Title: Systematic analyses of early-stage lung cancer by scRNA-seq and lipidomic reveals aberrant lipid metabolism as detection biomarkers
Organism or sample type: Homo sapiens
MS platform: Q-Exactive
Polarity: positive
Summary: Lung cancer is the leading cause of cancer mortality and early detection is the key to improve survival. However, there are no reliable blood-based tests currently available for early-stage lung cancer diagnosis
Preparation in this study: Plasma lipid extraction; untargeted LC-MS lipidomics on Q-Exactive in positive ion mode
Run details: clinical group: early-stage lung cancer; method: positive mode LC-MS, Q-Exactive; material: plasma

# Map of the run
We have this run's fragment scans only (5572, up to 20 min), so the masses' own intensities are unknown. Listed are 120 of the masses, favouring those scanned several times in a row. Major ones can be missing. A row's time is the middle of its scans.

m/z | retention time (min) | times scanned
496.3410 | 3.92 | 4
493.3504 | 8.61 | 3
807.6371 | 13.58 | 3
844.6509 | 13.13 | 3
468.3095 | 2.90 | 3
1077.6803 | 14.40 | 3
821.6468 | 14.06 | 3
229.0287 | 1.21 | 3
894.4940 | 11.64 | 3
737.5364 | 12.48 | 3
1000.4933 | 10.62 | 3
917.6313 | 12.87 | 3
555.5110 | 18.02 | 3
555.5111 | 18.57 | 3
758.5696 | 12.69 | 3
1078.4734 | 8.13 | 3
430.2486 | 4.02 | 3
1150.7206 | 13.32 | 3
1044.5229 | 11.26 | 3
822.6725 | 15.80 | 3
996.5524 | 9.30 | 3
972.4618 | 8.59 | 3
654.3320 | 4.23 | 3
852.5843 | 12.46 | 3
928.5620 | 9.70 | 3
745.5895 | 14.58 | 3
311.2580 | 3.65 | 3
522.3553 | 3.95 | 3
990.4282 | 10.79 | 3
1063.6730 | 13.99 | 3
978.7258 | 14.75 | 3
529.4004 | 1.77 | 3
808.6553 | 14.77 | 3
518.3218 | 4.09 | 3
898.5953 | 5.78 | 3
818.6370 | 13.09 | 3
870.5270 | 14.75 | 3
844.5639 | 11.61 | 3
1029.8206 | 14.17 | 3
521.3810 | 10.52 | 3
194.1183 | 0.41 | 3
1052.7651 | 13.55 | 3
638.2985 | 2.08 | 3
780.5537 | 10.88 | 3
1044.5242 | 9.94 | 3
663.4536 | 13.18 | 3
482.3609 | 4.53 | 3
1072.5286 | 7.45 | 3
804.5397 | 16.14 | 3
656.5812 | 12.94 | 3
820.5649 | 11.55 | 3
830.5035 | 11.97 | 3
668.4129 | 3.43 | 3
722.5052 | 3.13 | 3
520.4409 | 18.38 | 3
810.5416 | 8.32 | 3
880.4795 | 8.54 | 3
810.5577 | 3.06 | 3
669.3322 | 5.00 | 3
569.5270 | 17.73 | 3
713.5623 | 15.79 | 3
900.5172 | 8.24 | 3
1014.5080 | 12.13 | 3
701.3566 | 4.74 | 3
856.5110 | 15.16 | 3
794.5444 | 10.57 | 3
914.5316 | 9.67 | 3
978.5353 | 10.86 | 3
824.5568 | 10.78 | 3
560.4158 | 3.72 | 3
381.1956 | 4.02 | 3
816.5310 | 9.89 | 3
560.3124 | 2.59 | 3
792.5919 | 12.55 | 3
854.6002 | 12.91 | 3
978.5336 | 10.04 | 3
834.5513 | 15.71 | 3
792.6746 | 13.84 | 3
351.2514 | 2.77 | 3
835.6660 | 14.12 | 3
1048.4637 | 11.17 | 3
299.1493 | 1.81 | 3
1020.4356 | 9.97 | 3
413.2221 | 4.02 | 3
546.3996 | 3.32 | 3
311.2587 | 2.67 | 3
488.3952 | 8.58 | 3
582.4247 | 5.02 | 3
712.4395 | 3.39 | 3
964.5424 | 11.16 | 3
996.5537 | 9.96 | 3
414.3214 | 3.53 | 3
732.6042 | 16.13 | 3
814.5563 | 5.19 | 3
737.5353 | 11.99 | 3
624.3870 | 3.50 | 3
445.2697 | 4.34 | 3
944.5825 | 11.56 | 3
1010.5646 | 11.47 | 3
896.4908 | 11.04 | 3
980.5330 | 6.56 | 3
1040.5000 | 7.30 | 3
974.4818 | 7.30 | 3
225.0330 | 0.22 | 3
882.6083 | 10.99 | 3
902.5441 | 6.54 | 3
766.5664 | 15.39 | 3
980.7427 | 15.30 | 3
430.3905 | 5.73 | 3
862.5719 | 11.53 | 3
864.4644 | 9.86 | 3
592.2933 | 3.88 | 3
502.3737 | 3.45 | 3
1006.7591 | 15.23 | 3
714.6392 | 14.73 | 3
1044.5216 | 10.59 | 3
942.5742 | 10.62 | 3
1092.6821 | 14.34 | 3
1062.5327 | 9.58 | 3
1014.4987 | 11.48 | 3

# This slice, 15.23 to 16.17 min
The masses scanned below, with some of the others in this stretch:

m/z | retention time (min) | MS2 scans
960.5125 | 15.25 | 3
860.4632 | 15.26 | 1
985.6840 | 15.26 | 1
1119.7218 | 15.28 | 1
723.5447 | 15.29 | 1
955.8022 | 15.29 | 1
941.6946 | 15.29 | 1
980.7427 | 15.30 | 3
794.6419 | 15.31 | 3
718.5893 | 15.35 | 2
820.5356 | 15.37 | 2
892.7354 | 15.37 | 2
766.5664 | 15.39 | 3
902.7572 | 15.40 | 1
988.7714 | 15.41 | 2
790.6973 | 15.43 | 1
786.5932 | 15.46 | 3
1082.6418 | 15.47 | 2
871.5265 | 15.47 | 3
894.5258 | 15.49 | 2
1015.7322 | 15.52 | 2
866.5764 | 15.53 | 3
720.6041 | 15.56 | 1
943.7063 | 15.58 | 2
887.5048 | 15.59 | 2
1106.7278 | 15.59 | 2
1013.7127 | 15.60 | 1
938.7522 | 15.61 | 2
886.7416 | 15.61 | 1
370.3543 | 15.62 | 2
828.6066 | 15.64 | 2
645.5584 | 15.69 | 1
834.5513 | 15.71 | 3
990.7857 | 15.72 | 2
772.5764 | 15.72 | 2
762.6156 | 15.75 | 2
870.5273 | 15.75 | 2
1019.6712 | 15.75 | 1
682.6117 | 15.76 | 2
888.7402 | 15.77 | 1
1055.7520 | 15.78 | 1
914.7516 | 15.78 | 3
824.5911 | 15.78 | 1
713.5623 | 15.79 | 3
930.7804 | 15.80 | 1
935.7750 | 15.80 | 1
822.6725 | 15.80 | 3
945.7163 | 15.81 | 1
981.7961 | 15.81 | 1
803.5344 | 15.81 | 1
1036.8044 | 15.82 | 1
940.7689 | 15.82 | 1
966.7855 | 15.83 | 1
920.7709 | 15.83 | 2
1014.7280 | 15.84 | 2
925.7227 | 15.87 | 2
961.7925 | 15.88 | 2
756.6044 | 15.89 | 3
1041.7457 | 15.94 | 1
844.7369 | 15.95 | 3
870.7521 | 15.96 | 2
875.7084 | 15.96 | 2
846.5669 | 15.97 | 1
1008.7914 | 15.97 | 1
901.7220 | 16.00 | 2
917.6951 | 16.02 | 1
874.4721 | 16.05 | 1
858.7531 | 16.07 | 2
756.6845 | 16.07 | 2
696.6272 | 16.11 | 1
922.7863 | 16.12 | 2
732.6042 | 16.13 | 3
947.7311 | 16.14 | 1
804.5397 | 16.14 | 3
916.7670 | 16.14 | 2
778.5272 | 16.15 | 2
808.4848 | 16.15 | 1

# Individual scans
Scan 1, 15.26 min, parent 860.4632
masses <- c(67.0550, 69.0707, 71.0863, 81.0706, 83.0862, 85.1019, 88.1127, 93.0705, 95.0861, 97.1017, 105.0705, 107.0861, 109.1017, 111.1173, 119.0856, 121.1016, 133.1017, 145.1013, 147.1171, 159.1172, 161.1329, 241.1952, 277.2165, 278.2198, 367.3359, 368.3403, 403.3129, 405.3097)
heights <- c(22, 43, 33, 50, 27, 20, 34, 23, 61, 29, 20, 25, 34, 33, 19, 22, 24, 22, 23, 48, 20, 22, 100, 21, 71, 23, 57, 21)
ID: By mass alone: 161.1329 C12H17+, 159.1172 C12H15+, 147.1171 C11H15+, 145.1013 C11H13+, 133.1017 C10H13+, 121.1016 C9H13+, 119.0856 C9H11+, 111.1173 C8H15+, 109.1017 C8H13+, 107.0861 C8H11+, 105.0705 C8H9+, 97.1017 C7H13+, 95.0861 C7H11+, 93.0705 C7H9+, 88.1127 C5H14N+, 85.1019 C6H13+, 83.0862 C6H11+, 81.0706 C6H9+, 71.0863 C5H11+, 69.0707 C5H9+, 67.0550 C5H7+. No confident formula. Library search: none.

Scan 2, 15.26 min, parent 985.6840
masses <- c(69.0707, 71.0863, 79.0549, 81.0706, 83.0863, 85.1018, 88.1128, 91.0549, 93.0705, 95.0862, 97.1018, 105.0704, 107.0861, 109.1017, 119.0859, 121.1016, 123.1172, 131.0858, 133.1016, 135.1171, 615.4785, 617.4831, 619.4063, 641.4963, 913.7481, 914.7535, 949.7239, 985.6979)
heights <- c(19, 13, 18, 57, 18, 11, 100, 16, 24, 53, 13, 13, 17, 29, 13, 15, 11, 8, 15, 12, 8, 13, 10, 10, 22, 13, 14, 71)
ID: By mass alone: 135.1171 C10H15+, 133.1016 C10H13+, 131.0858 C10H11+, 123.1172 C9H15+, 121.1016 C9H13+, 119.0859 C9H11+, 109.1017 C8H13+, 107.0861 C8H11+, 105.0704 C8H9+, 97.1018 C7H13+, 95.0862 C7H11+, 93.0705 C7H9+, 91.0549 C7H7+, 88.1128 C5H14N+, 85.1018 C6H13+, 83.0863 C6H11+, 81.0706 C6H9+, 79.0549 C6H7+, 71.0863 C5H11+, 69.0707 C5H9+. No confident formula. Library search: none.

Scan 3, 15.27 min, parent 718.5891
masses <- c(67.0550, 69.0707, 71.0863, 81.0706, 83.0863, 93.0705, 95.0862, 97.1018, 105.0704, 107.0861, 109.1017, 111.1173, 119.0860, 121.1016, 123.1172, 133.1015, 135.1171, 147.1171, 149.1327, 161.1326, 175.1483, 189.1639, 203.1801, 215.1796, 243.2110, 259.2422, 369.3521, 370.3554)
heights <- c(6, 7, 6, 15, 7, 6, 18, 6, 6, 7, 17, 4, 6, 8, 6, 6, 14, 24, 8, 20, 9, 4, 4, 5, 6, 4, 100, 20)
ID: By mass alone: 161.1326 C12H17+, 149.1327 C11H17+, 147.1171 C11H15+, 135.1171 C10H15+, 133.1015 C10H13+, 123.1172 C9H15+, 121.1016 C9H13+, 119.0860 C9H11+, 109.1017 C8H13+, 107.0861 C8H11+, 105.0704 C8H9+, 97.1018 C7H13+, 95.0862 C7H11+, 93.0705 C7H9+, 83.0863 C6H11+, 81.0706 C6H9+, 71.0863 C5H11+, 69.0707 C5H9+, 67.0550 C5H7+. No confident formula. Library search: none.

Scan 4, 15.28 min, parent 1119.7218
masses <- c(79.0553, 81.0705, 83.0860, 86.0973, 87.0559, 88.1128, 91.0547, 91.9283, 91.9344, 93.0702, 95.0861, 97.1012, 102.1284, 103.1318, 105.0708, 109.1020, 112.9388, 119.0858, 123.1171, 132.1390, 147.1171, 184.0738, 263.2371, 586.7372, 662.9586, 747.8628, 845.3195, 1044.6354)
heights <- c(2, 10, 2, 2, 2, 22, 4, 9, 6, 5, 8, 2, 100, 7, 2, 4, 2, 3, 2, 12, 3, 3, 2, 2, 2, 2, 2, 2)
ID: By mass alone: 132.1390 C7H18NO+, 102.1284 C6H16N+, 95.0861 C7H11+, 93.0702 C7H9+, 88.1128 C5H14N+, 81.0705 C6H9+. No confident formula. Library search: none.

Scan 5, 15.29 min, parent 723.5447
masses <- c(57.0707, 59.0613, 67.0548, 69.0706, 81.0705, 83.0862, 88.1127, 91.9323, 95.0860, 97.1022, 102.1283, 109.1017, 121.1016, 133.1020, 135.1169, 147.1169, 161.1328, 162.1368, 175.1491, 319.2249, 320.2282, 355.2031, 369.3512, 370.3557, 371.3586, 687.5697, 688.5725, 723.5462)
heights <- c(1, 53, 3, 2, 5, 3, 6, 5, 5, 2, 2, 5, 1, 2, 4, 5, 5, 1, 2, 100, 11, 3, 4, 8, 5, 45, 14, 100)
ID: Mass differences fit HCl to 687.5697. By mass alone: 161.1328 C12H17+, 147.1169 C11H15+, 109.1017 C8H13+, 95.0860 C7H11+, 88.1127 C5H14N+, 81.0705 C6H9+, 59.0613 C2H7N2+. No confident formula. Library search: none.

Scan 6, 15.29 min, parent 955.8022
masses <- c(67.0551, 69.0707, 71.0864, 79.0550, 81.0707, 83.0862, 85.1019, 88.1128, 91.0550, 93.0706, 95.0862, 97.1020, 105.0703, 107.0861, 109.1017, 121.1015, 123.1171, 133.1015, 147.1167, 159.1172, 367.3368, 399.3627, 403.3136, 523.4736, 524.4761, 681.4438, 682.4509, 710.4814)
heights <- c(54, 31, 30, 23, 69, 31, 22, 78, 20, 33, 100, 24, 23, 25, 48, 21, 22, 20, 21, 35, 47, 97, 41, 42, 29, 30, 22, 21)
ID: By mass alone: 159.1172 C12H15+, 133.1015 C10H13+, 123.1171 C9H15+, 121.1015 C9H13+, 109.1017 C8H13+, 107.0861 C8H11+, 105.0703 C8H9+, 97.1020 C7H13+, 95.0862 C7H11+, 93.0706 C7H9+, 91.0550 C7H7+, 88.1128 C5H14N+, 85.1019 C6H13+, 83.0862 C6H11+, 81.0707 C6H9+, 79.0550 C6H7+, 71.0864 C5H11+, 69.0707 C5H9+, 67.0551 C5H7+. No confident formula. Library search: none.

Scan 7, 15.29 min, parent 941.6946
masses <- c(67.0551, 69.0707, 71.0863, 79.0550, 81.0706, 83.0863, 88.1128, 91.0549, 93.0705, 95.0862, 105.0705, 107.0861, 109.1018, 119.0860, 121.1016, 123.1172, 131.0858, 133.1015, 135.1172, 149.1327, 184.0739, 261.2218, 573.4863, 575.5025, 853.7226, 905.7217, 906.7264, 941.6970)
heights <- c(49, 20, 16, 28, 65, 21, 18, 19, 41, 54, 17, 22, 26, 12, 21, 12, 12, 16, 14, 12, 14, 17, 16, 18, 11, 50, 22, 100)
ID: Tentative composition C59H98KO6+.
Annotated peaks: 67.0551 C5H7+; 69.0707 C5H9+; 71.0863 C5H11+; 79.0550 C6H7+; 81.0706 C6H9+; 83.0863 C6H11+; 91.0549 C7H7+; 93.0705 C7H9+; 95.0862 C7H11+; 105.0705 C8H9+; 107.0861 C8H11+; 109.1018 C8H13+; 119.0860 C9H11+; 121.1016 C9H13+; 123.1172 C9H15+; 131.0858 C10H11+; 133.1015 C10H13+; 135.1172 C10H15+; 149.1327 C11H17+; 261.2218 C18H29O+; 575.5025 C37H67O4+; 853.7226 C57H98KO2+ loss of C2O4; 941.6970 C59H98KO6+ precursor

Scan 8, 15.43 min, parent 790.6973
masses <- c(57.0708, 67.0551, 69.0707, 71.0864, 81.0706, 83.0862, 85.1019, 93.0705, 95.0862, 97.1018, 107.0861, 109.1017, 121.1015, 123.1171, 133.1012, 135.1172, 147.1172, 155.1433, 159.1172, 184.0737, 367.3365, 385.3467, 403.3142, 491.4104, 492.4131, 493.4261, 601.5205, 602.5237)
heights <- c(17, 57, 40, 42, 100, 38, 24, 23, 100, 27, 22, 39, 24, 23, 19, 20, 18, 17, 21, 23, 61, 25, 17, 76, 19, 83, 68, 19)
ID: C49H92NO6+; most likely C49H88O6 as [M+NH4]+. No structure assigned. (p = 0.95). Likely class: Glycerolipids.
Annotated peaks: 57.0708 C4H9+; 67.0551 C5H7+; 69.0707 C5H9+; 71.0864 C5H11+; 81.0706 C6H9+; 83.0862 C6H11+; 85.1019 C6H13+; 93.0705 C7H9+; 95.0862 C7H11+; 97.1018 C7H13+; 107.0861 C8H11+; 109.1017 C8H13+; 121.1015 C9H13+; 123.1171 C9H15+; 133.1012 C10H13+; 135.1172 C10H15+; 147.1172 C11H15+; 155.1433 C10H19O+; 159.1172 C12H15+; 367.3365 C27H43+; 385.3467 C27H45O+; 491.4104 C31H55O4+; 493.4261 C31H57O4+; 601.5205 C39H69O4+

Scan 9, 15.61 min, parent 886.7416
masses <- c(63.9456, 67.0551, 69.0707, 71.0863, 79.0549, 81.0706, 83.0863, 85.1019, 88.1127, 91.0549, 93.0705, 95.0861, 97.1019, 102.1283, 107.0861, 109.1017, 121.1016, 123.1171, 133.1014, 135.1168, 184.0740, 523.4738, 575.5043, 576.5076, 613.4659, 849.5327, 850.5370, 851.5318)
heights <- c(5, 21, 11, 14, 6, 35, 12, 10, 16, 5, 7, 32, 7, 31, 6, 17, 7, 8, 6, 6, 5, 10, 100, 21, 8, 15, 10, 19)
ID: Composition C55H100NO7+; not identified further. (p = 0.97). Likely class: Glycerolipids.
Annotated peaks: 67.0551 C5H7+; 69.0707 C5H9+; 71.0863 C5H11+; 79.0549 C6H7+; 81.0706 C6H9+; 83.0863 C6H11+; 85.1019 C6H13+; 91.0549 C7H7+; 93.0705 C7H9+; 95.0861 C7H11+; 97.1019 C7H13+; 107.0861 C8H11+; 109.1017 C8H13+; 121.1016 C9H13+; 123.1171 C9H15+; 133.1014 C10H13+; 135.1168 C10H15+; 523.4738 C33H63O4+; 575.5043 C37H67O4+

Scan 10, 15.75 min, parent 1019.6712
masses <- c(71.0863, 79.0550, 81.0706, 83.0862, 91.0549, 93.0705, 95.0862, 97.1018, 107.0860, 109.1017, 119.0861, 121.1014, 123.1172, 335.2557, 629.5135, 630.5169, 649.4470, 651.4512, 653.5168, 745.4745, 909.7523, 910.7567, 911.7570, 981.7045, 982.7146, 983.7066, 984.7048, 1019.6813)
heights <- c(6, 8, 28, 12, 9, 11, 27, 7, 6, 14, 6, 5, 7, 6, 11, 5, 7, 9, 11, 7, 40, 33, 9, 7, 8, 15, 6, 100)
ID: By mass alone: 123.1172 C9H15+, 121.1014 C9H13+, 119.0861 C9H11+, 109.1017 C8H13+, 107.0860 C8H11+, 97.1018 C7H13+, 95.0862 C7H11+, 93.0705 C7H9+, 91.0549 C7H7+, 83.0862 C6H11+, 81.0706 C6H9+, 79.0550 C6H7+, 71.0863 C5H11+. No confident formula. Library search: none.

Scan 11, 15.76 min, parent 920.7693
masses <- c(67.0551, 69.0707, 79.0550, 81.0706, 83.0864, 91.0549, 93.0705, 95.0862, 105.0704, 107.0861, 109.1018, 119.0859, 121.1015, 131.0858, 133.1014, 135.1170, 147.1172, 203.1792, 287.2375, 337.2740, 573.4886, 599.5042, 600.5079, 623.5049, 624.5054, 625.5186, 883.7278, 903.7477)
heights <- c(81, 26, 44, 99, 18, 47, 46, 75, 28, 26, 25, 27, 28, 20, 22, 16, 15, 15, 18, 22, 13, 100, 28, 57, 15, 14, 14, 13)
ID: triacylglycerol; TG 56:8; C59H98O6; [M+NH4]+. Only the total of carbons and double bonds is known.
Annotated peaks: 67.0551 C5H7+; 69.0707 C5H9+; 79.0550 C6H7+; 81.0706 C6H9+; 83.0864 C6H11+; 91.0549 C7H7+; 93.0705 C7H9+; 95.0862 C7H11+; 105.0704 C8H9+; 107.0861 C8H11+; 109.1018 C8H13+; 119.0859 C9H11+; 121.1015 C9H13+; 131.0858 C10H11+; 133.1014 C10H13+; 135.1170 C10H15+; 147.1172 C11H15+; 203.1792 C15H23+; 287.2375 C20H31O+; 337.2740 C21H37O3+; 573.4886 C37H65O4+; 599.5042 C39H67O4+; 623.5049 C41H67O4+; 625.5186 C41H69O4+; 903.7477 C59H99O6+ loss of NH3

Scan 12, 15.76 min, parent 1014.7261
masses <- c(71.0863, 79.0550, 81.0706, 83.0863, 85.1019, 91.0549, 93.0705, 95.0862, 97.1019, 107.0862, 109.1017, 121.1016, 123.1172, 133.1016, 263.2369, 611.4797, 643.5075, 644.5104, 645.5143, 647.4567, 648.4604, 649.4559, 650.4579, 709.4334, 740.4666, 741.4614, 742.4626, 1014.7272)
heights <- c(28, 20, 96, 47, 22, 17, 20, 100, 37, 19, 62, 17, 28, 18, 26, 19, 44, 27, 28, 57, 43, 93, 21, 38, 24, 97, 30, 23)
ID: By mass alone: 133.1016 C10H13+, 123.1172 C9H15+, 121.1016 C9H13+, 109.1017 C8H13+, 107.0862 C8H11+, 97.1019 C7H13+, 95.0862 C7H11+, 93.0705 C7H9+, 91.0549 C7H7+, 85.1019 C6H13+, 83.0863 C6H11+, 81.0706 C6H9+, 79.0550 C6H7+, 71.0863 C5H11+. No confident formula. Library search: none.

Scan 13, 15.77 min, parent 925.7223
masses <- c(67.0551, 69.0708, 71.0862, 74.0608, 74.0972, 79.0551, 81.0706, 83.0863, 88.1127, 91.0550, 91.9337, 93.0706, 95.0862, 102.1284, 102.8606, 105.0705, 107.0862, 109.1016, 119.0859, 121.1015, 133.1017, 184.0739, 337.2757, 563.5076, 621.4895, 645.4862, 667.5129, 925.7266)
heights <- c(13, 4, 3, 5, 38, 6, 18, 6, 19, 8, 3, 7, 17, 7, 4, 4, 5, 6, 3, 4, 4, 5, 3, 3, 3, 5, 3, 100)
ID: Elutes with scan 11, and together they fit one molecule, C59H98O6, as [M+NH4]+ there and [M+Na]+ here. That would make the ion C59H98NaO6+.
Annotated peaks: 67.0551 C5H7+; 69.0708 C5H9+; 71.0862 C5H11+; 79.0551 C6H7+; 81.0706 C6H9+; 83.0863 C6H11+; 91.0550 C7H7+; 93.0706 C7H9+; 95.0862 C7H11+; 105.0705 C8H9+; 107.0862 C8H11+; 109.1016 C8H13+; 119.0859 C9H11+; 121.1015 C9H13+; 133.1017 C10H13+; 337.2757 C21H37O3+; 667.5129 C44H68NaO3+; 925.7266 C59H98NaO6+ precursor

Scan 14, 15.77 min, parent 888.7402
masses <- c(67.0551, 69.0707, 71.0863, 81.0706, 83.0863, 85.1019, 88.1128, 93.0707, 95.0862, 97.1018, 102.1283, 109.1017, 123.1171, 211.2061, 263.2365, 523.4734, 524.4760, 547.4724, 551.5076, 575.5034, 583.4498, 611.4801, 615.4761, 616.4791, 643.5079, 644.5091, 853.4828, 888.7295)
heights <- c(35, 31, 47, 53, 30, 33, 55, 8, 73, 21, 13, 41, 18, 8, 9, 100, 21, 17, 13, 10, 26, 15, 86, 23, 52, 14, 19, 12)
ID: Tentative composition C58H98NO5+. This ion alone may not settle the call. (p = 0.54).
Annotated peaks: 67.0551 C5H7+; 69.0707 C5H9+; 71.0863 C5H11+; 81.0706 C6H9+; 83.0863 C6H11+; 85.1019 C6H13+; 88.1128 C5H14N+; 93.0707 C7H9+; 95.0862 C7H11+; 97.1018 C7H13+; 102.1283 C6H16N+; 109.1017 C8H13+; 123.1171 C9H15+; 211.2061 C14H27O+; 263.2365 C18H31O+; 523.4734 C33H63O4+; 547.4724 C35H63O4+; 551.5076 C35H67O4+; 575.5034 C37H67O4+; 615.4761 C42H63O3+; 643.5079 C44H67O3+

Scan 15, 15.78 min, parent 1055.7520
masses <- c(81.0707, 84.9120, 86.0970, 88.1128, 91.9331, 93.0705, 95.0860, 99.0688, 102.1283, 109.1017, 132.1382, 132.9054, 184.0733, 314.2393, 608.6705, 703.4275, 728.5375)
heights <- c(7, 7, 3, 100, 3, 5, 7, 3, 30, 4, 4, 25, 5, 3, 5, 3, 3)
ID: By mass alone: 102.1283 C6H16N+, 95.0860 C7H11+, 93.0705 C7H9+, 88.1128 C5H14N+, 81.0707 C6H9+. No confident formula. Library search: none.

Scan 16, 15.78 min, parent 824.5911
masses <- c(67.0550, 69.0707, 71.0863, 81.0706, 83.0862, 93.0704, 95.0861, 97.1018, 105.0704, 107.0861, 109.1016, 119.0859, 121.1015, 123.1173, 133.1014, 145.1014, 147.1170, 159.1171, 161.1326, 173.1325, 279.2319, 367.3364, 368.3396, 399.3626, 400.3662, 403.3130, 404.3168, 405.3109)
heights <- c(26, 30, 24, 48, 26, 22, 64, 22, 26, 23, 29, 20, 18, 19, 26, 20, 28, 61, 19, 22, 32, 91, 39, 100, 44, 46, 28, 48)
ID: By mass alone: 161.1326 C12H17+, 159.1171 C12H15+, 147.1170 C11H15+, 145.1014 C11H13+, 133.1014 C10H13+, 123.1173 C9H15+, 121.1015 C9H13+, 119.0859 C9H11+, 109.1016 C8H13+, 107.0861 C8H11+, 105.0704 C8H9+, 97.1018 C7H13+, 95.0861 C7H11+, 93.0704 C7H9+, 83.0862 C6H11+, 81.0706 C6H9+, 71.0863 C5H11+, 69.0707 C5H9+, 67.0550 C5H7+. No confident formula. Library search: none.

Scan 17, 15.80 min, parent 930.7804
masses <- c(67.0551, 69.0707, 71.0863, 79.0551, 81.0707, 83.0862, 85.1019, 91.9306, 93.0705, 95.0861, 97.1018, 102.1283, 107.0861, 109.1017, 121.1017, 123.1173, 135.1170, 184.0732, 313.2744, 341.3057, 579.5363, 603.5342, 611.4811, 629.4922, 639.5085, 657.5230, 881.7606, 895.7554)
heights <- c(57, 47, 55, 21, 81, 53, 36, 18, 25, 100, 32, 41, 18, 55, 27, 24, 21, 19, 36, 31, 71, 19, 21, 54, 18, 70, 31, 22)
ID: By mass alone: 135.1170 C10H15+, 123.1173 C9H15+, 121.1017 C9H13+, 109.1017 C8H13+, 107.0861 C8H11+, 102.1283 C6H16N+, 97.1018 C7H13+, 95.0861 C7H11+, 93.0705 C7H9+, 85.1019 C6H13+, 83.0862 C6H11+, 81.0707 C6H9+, 79.0551 C6H7+, 71.0863 C5H11+, 69.0707 C5H9+, 67.0551 C5H7+. No confident formula. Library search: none.

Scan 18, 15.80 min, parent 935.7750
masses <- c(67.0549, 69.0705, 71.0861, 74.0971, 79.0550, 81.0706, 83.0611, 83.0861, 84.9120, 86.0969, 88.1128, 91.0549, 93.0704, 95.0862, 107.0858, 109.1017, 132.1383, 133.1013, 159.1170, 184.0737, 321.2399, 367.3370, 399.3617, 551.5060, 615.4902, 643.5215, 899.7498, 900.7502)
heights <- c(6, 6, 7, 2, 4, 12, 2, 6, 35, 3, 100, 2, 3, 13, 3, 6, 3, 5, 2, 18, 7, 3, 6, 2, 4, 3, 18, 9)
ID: By mass alone: 109.1017 C8H13+, 95.0862 C7H11+, 88.1128 C5H14N+, 83.0861 C6H11+, 81.0706 C6H9+, 71.0861 C5H11+, 69.0705 C5H9+, 67.0549 C5H7+. No confident formula. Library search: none.

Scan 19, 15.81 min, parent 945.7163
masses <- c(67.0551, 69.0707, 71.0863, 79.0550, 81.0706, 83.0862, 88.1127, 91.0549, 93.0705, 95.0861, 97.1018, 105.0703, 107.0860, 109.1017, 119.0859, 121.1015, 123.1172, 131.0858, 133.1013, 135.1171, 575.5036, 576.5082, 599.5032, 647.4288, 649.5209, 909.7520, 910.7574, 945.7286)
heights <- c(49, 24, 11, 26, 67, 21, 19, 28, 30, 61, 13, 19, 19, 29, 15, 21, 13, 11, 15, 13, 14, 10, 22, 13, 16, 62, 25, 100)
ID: By mass alone: 135.1171 C10H15+, 133.1013 C10H13+, 131.0858 C10H11+, 123.1172 C9H15+, 121.1015 C9H13+, 119.0859 C9H11+, 109.1017 C8H13+, 107.0860 C8H11+, 105.0703 C8H9+, 97.1018 C7H13+, 95.0861 C7H11+, 93.0705 C7H9+, 91.0549 C7H7+, 88.1127 C5H14N+, 83.0862 C6H11+, 81.0706 C6H9+, 79.0550 C6H7+, 71.0863 C5H11+, 69.0707 C5H9+, 67.0551 C5H7+. No confident formula. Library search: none.

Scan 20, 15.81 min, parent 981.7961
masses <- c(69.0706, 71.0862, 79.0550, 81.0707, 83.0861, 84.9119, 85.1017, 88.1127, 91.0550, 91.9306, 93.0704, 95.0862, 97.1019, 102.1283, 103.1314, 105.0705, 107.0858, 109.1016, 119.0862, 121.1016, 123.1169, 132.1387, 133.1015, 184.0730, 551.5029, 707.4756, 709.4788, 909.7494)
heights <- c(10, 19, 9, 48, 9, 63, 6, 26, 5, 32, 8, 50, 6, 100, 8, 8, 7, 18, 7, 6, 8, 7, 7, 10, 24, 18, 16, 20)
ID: By mass alone: 133.1015 C10H13+, 132.1387 C7H18NO+, 123.1169 C9H15+, 121.1016 C9H13+, 119.0862 C9H11+, 109.1016 C8H13+, 107.0858 C8H11+, 105.0705 C8H9+, 102.1283 C6H16N+, 97.1019 C7H13+, 95.0862 C7H11+, 93.0704 C7H9+, 91.0550 C7H7+, 88.1127 C5H14N+, 85.1017 C6H13+, 83.0861 C6H11+, 81.0707 C6H9+, 79.0550 C6H7+, 71.0862 C5H11+, 69.0706 C5H9+. No confident formula. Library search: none.

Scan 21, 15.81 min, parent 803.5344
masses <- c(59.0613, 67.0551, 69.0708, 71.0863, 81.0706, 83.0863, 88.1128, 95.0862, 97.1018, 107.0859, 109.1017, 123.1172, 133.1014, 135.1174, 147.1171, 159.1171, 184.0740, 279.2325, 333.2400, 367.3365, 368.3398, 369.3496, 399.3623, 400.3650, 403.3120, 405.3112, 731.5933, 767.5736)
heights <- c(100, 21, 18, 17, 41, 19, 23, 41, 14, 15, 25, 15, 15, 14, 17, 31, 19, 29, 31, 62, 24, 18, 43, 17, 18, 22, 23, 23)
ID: By mass alone: 159.1171 C12H15+, 147.1171 C11H15+, 135.1174 C10H15+, 133.1014 C10H13+, 123.1172 C9H15+, 109.1017 C8H13+, 107.0859 C8H11+, 97.1018 C7H13+, 95.0862 C7H11+, 88.1128 C5H14N+, 83.0863 C6H11+, 81.0706 C6H9+, 71.0863 C5H11+, 69.0708 C5H9+, 67.0551 C5H7+, 59.0613 C2H7N2+. No confident formula. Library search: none.

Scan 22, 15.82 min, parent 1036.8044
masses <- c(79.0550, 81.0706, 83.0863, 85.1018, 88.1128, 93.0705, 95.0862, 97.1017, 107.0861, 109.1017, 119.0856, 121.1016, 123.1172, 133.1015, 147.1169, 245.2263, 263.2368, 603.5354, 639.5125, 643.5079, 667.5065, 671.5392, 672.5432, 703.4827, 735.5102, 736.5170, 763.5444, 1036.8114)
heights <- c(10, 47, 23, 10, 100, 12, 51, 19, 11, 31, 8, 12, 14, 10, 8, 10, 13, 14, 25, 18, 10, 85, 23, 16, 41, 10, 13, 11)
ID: By mass alone: 147.1169 C11H15+, 133.1015 C10H13+, 123.1172 C9H15+, 121.1016 C9H13+, 119.0856 C9H11+, 109.1017 C8H13+, 107.0861 C8H11+, 97.1017 C7H13+, 95.0862 C7H11+, 93.0705 C7H9+, 88.1128 C5H14N+, 85.1018 C6H13+, 83.0863 C6H11+, 81.0706 C6H9+, 79.0550 C6H7+. No confident formula. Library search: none.

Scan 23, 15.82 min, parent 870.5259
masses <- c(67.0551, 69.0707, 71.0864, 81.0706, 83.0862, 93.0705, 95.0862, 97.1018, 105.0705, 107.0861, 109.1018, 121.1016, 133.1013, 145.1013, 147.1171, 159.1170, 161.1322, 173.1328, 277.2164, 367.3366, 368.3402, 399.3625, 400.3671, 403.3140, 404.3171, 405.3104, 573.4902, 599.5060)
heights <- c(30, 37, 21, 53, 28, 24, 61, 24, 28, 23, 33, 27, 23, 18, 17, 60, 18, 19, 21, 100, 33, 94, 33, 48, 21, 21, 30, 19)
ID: Tentative composition C47H78NNaO10P+. This ion alone may not settle the call. (p = 0.50).
Annotated peaks: 67.0551 C5H7+; 69.0707 C5H9+; 71.0864 C5H11+; 81.0706 C6H9+; 83.0862 C6H11+; 93.0705 C7H9+; 95.0862 C7H11+; 97.1018 C7H13+; 105.0705 C8H9+; 107.0861 C8H11+; 109.1018 C8H13+; 121.1016 C9H13+; 133.1013 C10H13+; 145.1013 C11H13+; 147.1171 C11H15+; 159.1170 C12H15+; 161.1322 C12H17+; 173.1328 C13H17+

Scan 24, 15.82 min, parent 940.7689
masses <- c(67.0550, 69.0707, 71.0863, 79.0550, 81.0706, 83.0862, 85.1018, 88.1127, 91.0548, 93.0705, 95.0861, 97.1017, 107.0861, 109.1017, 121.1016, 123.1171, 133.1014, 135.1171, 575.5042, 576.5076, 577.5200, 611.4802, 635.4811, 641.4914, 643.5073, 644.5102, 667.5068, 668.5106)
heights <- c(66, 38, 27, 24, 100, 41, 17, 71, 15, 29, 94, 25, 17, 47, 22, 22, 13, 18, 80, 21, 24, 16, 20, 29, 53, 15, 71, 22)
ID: Tentative composition C57H107KNO6+. This ion alone may not settle the call. (p = 0.51).
Annotated peaks: 67.0550 C5H7+; 69.0707 C5H9+; 71.0863 C5H11+; 79.0550 C6H7+; 81.0706 C6H9+; 83.0862 C6H11+; 85.1018 C6H13+; 88.1127 C5H14N+; 91.0548 C7H7+; 93.0705 C7H9+; 95.0861 C7H11+; 97.1017 C7H13+; 107.0861 C8H11+; 109.1017 C8H13+; 121.1016 C9H13+; 123.1171 C9H15+; 133.1014 C10H13+; 135.1171 C10H15+; 575.5042 C37H67O4+; 577.5200 C37H69O4+; 611.4802 C38H68KO3+; 641.4914 C39H70KO4+; 643.5073 C39H72KO4+; 667.5068 C41H72KO4+

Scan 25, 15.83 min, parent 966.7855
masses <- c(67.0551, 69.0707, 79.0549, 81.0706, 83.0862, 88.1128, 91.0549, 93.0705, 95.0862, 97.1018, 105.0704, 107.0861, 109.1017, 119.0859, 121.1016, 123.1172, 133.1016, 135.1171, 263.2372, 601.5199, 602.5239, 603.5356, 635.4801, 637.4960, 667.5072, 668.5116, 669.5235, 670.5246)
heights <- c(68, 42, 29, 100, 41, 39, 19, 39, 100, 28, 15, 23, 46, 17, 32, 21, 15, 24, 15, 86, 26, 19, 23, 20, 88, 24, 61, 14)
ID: By mass alone: 135.1171 C10H15+, 133.1016 C10H13+, 123.1172 C9H15+, 121.1016 C9H13+, 119.0859 C9H11+, 109.1017 C8H13+, 107.0861 C8H11+, 105.0704 C8H9+, 97.1018 C7H13+, 95.0862 C7H11+, 93.0705 C7H9+, 91.0549 C7H7+, 88.1128 C5H14N+, 83.0862 C6H11+, 81.0706 C6H9+, 79.0549 C6H7+, 69.0707 C5H9+, 67.0551 C5H7+. No confident formula. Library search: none.

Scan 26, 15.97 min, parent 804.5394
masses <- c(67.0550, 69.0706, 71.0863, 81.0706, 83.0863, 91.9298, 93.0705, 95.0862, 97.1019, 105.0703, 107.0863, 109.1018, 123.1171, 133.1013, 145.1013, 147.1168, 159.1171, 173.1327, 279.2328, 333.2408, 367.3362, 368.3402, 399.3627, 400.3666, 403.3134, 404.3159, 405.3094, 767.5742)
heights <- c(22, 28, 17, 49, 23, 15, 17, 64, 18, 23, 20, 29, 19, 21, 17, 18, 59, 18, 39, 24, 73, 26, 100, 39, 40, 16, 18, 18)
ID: By mass alone: 159.1171 C12H15+, 145.1013 C11H13+, 133.1013 C10H13+, 123.1171 C9H15+, 109.1018 C8H13+, 107.0863 C8H11+, 105.0703 C8H9+, 97.1019 C7H13+, 95.0862 C7H11+, 93.0705 C7H9+, 83.0863 C6H11+, 81.0706 C6H9+, 71.0863 C5H11+, 69.0706 C5H9+, 67.0550 C5H7+. No confident formula. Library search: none.

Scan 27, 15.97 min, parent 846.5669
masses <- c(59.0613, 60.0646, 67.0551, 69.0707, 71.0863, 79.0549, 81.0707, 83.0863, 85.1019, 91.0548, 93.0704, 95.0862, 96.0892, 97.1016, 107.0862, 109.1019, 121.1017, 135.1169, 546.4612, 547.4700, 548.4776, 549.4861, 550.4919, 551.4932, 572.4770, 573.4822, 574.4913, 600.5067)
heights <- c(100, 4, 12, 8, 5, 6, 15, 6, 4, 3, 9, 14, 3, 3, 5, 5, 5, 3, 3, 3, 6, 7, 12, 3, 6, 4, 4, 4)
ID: By mass alone: 121.1017 C9H13+, 109.1019 C8H13+, 95.0862 C7H11+, 93.0704 C7H9+, 83.0863 C6H11+, 81.0707 C6H9+, 79.0549 C6H7+, 71.0863 C5H11+, 69.0707 C5H9+, 67.0551 C5H7+, 59.0613 C2H7N2+. No confident formula. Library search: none.

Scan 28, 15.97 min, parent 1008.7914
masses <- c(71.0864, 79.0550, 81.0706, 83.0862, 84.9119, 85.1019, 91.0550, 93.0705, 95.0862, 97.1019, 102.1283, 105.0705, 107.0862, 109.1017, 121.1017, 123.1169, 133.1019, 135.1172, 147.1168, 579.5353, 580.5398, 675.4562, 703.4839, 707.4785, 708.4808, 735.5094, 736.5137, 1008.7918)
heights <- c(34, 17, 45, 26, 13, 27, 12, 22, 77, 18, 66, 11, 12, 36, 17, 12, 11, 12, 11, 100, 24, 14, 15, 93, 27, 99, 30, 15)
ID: By mass alone: 135.1172 C10H15+, 133.1019 C10H13+, 123.1169 C9H15+, 121.1017 C9H13+, 109.1017 C8H13+, 107.0862 C8H11+, 105.0705 C8H9+, 102.1283 C6H16N+, 97.1019 C7H13+, 95.0862 C7H11+, 93.0705 C7H9+, 91.0550 C7H7+, 85.1019 C6H13+, 83.0862 C6H11+, 81.0706 C6H9+, 79.0550 C6H7+, 71.0864 C5H11+. No confident formula. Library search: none.

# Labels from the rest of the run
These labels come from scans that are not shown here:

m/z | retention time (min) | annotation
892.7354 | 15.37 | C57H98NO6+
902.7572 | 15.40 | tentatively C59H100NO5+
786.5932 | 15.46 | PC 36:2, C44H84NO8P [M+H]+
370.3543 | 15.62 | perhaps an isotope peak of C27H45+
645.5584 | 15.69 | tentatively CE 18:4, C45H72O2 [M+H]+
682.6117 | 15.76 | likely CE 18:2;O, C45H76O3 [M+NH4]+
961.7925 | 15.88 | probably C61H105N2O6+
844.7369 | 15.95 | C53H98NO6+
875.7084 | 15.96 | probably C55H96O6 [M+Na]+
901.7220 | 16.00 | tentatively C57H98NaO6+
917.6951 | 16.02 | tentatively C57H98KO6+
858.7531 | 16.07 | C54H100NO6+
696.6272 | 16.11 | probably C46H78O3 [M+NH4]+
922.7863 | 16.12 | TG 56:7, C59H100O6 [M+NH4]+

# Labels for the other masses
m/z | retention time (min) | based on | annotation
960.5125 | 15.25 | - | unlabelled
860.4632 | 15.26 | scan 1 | unlabelled
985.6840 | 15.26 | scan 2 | unlabelled
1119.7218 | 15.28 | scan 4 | unlabelled
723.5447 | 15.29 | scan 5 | unlabelled
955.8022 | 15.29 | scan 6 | unlabelled
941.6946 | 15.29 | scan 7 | tentatively C59H98KO6+
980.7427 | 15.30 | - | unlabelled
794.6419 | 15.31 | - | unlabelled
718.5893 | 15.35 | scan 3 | unlabelled
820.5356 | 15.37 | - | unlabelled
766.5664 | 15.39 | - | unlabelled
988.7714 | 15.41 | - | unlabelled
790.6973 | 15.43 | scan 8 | probably C49H88O6 [M+NH4]+
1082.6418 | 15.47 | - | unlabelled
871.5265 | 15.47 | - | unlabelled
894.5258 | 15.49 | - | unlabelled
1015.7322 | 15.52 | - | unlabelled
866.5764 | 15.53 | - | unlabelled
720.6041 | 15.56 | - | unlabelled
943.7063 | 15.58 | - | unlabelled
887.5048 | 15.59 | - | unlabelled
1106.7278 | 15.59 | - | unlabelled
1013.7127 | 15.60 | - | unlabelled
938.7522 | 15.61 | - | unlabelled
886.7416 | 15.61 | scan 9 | C55H100NO7+
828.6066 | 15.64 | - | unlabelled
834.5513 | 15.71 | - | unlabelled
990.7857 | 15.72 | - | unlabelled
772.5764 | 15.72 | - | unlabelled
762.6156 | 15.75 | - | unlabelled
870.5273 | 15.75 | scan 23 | tentatively C47H78NNaO10P+
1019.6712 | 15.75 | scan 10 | unlabelled
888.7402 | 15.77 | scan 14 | tentatively C58H98NO5+
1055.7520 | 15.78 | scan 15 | unlabelled
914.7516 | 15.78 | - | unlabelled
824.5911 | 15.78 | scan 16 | unlabelled
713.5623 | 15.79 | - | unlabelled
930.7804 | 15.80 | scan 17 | unlabelled
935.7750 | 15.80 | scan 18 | unlabelled
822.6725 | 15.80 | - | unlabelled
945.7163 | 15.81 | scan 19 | unlabelled
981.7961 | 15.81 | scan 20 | unlabelled
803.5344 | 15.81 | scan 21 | unlabelled
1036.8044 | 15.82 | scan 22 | unlabelled
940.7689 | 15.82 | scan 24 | tentatively C57H107KNO6+
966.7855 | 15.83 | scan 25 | unlabelled
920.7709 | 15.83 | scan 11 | TG 56:8, C59H98O6 [M+NH4]+
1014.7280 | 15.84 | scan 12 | unlabelled
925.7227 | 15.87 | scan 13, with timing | probably [M+Na]+ of the molecule that gives 920.7709 (TG 56:8)
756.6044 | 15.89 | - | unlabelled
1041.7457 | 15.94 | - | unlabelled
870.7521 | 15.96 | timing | probably [M+NH4]+ of the molecule that gives 875.7084 (C55H96O6)
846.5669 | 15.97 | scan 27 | unlabelled
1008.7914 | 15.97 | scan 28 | unlabelled
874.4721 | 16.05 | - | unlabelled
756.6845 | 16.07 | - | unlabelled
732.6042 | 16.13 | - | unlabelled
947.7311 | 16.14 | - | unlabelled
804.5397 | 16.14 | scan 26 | unlabelled
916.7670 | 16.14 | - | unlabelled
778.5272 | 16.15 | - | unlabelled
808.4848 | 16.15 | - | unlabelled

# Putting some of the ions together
- At 15.83 min, 2 masses probably come from one molecule, TG 56:8 (C59H98O6): 920.7709 [M+NH4]+ and 925.7227 [M+Na]+.
- At 15.96 min, 2 masses probably come from one molecule, C55H96O6: 875.7084 [M+Na]+ and 870.7521 [M+NH4]+.